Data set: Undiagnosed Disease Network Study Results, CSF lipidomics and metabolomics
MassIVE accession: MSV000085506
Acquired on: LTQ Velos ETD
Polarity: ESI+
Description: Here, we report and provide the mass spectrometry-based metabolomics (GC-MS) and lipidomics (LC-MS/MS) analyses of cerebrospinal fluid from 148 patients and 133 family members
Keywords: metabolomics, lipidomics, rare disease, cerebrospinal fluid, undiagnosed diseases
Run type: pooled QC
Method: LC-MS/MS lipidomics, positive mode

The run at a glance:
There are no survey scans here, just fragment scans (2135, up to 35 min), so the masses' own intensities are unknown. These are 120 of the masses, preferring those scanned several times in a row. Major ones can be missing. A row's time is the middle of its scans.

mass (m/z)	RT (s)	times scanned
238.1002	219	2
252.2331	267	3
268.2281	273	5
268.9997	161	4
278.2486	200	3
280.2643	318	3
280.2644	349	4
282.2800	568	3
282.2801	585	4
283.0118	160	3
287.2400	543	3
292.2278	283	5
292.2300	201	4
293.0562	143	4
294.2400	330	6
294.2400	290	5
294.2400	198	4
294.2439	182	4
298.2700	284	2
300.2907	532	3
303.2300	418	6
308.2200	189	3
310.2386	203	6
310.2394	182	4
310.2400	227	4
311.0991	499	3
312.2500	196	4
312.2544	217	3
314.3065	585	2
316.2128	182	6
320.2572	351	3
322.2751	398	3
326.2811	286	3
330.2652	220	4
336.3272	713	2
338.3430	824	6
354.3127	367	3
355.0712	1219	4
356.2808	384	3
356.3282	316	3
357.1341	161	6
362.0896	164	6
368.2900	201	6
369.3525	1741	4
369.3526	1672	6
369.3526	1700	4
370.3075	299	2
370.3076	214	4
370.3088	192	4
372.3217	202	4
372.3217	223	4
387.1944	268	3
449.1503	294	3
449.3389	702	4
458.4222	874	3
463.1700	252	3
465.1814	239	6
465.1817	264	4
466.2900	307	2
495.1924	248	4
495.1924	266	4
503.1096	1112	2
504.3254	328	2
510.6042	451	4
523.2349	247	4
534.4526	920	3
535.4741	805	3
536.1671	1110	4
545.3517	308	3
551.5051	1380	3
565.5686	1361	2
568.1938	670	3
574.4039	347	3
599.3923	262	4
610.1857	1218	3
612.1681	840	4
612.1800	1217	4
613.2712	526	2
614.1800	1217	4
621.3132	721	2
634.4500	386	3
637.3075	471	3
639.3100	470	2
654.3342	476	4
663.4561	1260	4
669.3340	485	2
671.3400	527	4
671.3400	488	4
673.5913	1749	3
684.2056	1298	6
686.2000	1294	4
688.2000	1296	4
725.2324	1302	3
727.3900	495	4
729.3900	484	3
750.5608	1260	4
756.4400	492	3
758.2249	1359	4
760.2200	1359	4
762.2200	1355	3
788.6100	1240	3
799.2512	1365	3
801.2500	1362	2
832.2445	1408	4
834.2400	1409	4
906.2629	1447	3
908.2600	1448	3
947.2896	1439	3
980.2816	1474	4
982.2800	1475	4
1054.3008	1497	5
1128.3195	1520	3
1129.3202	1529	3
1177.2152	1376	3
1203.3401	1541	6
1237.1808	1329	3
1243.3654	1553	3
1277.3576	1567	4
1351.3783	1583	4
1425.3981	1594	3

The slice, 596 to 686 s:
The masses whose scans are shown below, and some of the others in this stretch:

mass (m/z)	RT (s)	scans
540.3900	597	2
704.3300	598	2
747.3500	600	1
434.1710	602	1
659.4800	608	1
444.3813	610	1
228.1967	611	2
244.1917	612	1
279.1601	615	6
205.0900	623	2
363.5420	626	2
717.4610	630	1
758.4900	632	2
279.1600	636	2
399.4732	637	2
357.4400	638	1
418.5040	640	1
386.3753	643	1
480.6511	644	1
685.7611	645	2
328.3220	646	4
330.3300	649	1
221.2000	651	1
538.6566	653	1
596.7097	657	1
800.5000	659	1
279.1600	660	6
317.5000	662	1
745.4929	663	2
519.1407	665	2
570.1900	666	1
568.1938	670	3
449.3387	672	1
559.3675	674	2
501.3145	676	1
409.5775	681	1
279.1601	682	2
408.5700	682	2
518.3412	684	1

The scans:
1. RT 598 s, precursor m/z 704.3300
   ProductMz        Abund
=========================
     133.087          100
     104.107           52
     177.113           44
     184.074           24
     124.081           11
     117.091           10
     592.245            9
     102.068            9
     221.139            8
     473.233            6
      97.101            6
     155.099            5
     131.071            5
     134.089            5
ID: Fragments with one fitting formula: 104.107 C5H14NO+, 97.101 C7H13+.

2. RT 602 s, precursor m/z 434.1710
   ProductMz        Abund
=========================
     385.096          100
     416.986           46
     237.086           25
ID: Tentative composition C22H26F2N3O2S+. A better scan would help confirm this. Much of the strong signal is not assigned to this ion.

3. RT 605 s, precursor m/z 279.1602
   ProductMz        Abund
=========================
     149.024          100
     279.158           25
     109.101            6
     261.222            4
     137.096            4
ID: [M+H]+ of C16H22O4; a weak lead is Dibutyl phthalate, CCCCOC(=O)c1ccccc1C(=O)OCCCC or something close to it.
Fragment ions:
- m/z 109.101 C8H13+
- m/z 137.096 C9H13O+
- m/z 149.024 C8H5O3+
- m/z 279.158 C16H23O4+ precursor

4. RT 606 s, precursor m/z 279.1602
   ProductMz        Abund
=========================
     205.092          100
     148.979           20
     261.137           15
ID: Tentative composition C16H23O4+. A better scan would help confirm this. Much of the strong signal is not assigned to this ion.

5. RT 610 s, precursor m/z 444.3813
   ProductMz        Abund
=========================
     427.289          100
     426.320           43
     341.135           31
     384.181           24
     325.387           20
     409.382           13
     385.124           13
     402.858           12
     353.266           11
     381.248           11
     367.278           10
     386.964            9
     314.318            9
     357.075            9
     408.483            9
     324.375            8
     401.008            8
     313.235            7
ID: Likely siloxane background ion. A better scan would help confirm this.

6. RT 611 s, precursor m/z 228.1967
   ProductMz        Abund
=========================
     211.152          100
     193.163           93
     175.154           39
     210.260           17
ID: Tentative composition C13H26NO2+. A better scan would help confirm this. Much of the strong signal is not assigned to this ion.

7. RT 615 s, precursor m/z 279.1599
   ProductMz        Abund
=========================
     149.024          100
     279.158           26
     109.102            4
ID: [M+H]+ of C16H22O4; a weak lead is Dibutyl phthalate, CCCCOC(=O)c1ccccc1C(=O)OCCCC or something close to it.
Fragment ions:
- m/z 109.102 C8H13+
- m/z 149.024 C8H5O3+
- m/z 279.158 C16H23O4+ precursor

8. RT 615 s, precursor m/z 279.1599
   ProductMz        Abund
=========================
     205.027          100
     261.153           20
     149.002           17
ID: Composition C16H23O4+; not identified further. A better scan would help confirm this. Much of the strong signal is not assigned to this ion.

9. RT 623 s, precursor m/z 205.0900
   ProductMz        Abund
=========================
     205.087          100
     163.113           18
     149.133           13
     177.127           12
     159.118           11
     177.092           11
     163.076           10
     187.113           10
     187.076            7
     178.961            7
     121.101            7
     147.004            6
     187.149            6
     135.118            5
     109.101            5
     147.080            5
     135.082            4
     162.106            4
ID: Fragments with one fitting formula: 109.101 C8H13+.

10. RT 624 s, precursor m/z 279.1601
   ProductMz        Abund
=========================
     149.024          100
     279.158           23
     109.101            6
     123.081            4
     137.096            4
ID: [M+H]+ of C16H22O4; a weak lead is Dibutyl phthalate, CCCCOC(=O)c1ccccc1C(=O)OCCCC or something close to it.
Fragment ions:
- m/z 109.101 C8H13+
- m/z 123.081 C8H11O+
- m/z 137.096 C9H13O+
- m/z 149.024 C8H5O3+
- m/z 279.158 C16H23O4+ precursor

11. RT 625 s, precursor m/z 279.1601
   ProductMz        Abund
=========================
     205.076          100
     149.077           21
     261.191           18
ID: Tentative composition C16H23O4+. A better scan would help confirm this. Much of the strong signal is not assigned to this ion.

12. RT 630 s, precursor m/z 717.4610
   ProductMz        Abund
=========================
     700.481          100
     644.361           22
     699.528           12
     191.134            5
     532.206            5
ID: Tentative composition C42H61N4O6+. A better scan would help confirm this. Much of the strong signal is not assigned to this ion.

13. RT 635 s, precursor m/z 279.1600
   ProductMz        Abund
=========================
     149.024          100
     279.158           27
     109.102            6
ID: [M+H]+ of C16H22O4; a weak lead is Dibutyl phthalate, CCCCOC(=O)c1ccccc1C(=O)OCCCC or something close to it.
Fragment ions:
- m/z 109.102 C8H13+
- m/z 149.024 C8H5O3+
- m/z 279.158 C16H23O4+ precursor

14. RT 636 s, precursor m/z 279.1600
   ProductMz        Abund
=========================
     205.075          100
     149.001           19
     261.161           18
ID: Composition C16H23O4+; not identified further. A better scan would help confirm this. Much of the strong signal is not assigned to this ion.

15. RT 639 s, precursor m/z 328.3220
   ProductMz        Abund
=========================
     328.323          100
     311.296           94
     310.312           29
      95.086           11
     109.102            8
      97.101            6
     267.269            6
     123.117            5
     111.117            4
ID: Likely NAE 18:0, CCCCCCCCCCCCCCCCCC(=O)NCCO or a close isomer (C20H41NO2, [M+H]+).
Fragment ions:
- m/z 95.086 C7H11+
- m/z 97.101 C7H13+
- m/z 109.102 C8H13+
- m/z 111.117 C8H15+
- m/z 123.117 C9H15+
- m/z 267.269 C18H35O+
- m/z 310.312 C20H40NO+
- m/z 311.296 C20H39O2+
- m/z 328.323 C20H42NO2+ precursor

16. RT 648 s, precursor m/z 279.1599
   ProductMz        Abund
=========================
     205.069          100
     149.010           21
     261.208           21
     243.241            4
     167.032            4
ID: Composition C16H23O4+; not identified further. A better scan would help confirm this. Much of the strong signal is not assigned to this ion.

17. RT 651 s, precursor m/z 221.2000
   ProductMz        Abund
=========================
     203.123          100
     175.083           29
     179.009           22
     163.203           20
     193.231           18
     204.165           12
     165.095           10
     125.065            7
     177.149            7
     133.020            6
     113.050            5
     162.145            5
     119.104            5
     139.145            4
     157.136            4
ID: Tentative composition C14H25N2+. A better scan would help confirm this.

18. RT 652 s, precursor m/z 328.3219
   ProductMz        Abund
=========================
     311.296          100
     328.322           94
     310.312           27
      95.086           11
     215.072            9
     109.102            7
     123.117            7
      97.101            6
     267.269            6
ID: Likely NAE 18:0, CCCCCCCCCCCCCCCCCC(=O)NCCO or a close isomer (C20H41NO2, [M+H]+).
Fragment ions:
- m/z 95.086 C7H11+
- m/z 97.101 C7H13+
- m/z 109.102 C8H13+
- m/z 123.117 C9H15+
- m/z 267.269 C18H35O+
- m/z 310.312 C20H40NO+
- m/z 311.296 C20H39O2+
- m/z 328.322 C20H42NO2+ precursor

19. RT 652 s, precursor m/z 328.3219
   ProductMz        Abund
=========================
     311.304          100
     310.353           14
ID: Composition C20H42NO2+; not identified further. Much of the strong signal is not assigned to this ion.

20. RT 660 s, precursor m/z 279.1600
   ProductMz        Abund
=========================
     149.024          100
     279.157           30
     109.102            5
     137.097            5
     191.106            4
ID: Likely formula C16H22O4 ([M+H]+, ion C16H23O4+).
Fragment ions:
- m/z 109.102 C8H13+
- m/z 137.097 C9H13O+
- m/z 149.024 C8H5O3+
- m/z 191.106 C12H15O2+
- m/z 279.157 C16H23O4+ precursor

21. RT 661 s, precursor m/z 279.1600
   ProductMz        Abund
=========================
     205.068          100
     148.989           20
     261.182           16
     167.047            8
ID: Composition C16H23O4+; not identified further. A better scan would help confirm this. Much of the strong signal is not assigned to this ion.

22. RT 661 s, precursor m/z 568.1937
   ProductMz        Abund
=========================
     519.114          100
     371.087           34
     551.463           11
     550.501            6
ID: Likely siloxane background ion. A better scan would help confirm this.

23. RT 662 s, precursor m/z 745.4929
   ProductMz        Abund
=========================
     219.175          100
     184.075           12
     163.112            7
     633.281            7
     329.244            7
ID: Tentative composition C44H65N4O6+. Another ion of the same compound would help confirm this.
Fragment ions:
- m/z 163.112 C11H15O+
- m/z 219.175 C15H23O+
- m/z 329.244 C17H33N2O4+

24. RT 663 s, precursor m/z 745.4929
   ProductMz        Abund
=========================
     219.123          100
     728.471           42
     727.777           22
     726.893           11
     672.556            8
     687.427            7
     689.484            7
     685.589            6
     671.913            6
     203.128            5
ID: Tentative composition C44H65N4O6+. Another ion of the same compound would help confirm this.

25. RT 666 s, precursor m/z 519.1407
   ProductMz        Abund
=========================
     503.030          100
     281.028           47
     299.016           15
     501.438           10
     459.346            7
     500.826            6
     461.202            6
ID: Likely siloxane background ion. A better scan would help confirm this.

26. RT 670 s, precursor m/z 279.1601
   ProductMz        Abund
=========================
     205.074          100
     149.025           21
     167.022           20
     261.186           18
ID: Composition C16H23O4+; not identified further. A better scan would help confirm this. Much of the strong signal is not assigned to this ion.

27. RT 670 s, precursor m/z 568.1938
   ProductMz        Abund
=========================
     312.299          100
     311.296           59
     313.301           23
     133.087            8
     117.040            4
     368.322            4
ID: Likely siloxane background ion. A better scan would help confirm this.

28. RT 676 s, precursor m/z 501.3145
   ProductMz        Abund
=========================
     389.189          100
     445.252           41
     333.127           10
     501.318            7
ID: Likely formula C30H45O4P ([M+H]+, ion C30H46O4P+).
Ranked candidates for C30H45O4P [M+H]+:
- CC1c2cc(C(C)(C)C)cc(C(C)(C)C)c2OP(=O)(O)Oc2c1cc(C(C)(C)C)cc2C(C)(C)C, p=0.22
- Cc1c(C(C)(C)C)cc(C(C)(C)C)c2c1-c1c(C)c(C(C)(C)C)cc(C(C)(C)C)c1OP(=O)(O)O2, p=0.06
- CC(C)(C)c1cc2c(c(C(C)(C)C)c1)OP(=O)(O)Oc1c(cc(C(C)(C)C)cc1C(C)(C)C)CC2, p=0.04
- other, p=0.68
Fragment ions:
- m/z 333.127 C18H22O4P+
- m/z 389.189 C22H30O4P+
- m/z 445.252 C26H38O4P+
- m/z 501.318 C30H46O4P+ precursor

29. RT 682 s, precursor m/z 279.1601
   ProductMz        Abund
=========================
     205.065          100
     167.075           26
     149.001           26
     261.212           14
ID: Composition C16H23O4+; not identified further. A better scan would help confirm this. Much of the strong signal is not assigned to this ion.

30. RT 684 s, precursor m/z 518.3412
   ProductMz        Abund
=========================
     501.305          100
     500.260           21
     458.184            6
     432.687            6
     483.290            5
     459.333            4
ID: Tentative composition C30H49NO4P+. Another ion of the same compound would help confirm this.

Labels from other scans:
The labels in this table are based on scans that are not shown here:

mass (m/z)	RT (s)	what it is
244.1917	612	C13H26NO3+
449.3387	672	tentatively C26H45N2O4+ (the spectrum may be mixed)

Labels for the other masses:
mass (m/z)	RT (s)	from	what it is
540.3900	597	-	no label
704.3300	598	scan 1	no label
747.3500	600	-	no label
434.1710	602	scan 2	tentatively C22H26F2N3O2S+ (the spectrum may be mixed)
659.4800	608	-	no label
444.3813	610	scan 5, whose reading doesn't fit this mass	no label
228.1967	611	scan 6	tentatively C13H26NO2+ (the spectrum may be mixed)
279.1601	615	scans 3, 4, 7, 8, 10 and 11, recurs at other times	tentatively Dibutyl phthalate or an isomer, C16H22O4 [M+H]+, usually a lab contaminant (perhaps background, or a peak's tail)
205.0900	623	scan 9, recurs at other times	no label (perhaps background, or a peak's tail)
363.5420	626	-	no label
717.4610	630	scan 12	tentatively C42H61N4O6+ (the spectrum may be mixed)
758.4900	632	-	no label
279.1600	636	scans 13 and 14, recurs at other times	tentatively Dibutyl phthalate or an isomer, C16H22O4 [M+H]+, usually a lab contaminant (perhaps background, or a peak's tail)
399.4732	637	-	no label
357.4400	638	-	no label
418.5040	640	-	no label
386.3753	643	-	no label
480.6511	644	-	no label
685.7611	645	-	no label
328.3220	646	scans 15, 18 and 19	likely NAE 18:0 or an isomer, C20H41NO2 [M+H]+
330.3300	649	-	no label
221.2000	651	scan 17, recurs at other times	tentatively C14H25N2+ (perhaps background, or a peak's tail)
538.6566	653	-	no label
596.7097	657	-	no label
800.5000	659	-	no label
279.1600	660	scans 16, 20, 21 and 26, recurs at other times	probably C16H22O4 [M+H]+ (perhaps background, or a peak's tail)
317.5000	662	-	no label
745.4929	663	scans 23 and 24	tentatively C44H65N4O6+
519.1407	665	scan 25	probably a siloxane background ion
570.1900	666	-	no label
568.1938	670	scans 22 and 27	probably a siloxane background ion
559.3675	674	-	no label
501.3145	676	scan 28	probably C30H45O4P [M+H]+
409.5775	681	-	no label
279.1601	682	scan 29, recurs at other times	probably C16H23O4+ (the spectrum may be mixed) (perhaps background, or a peak's tail)
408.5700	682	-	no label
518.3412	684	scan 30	tentatively C30H49NO4P+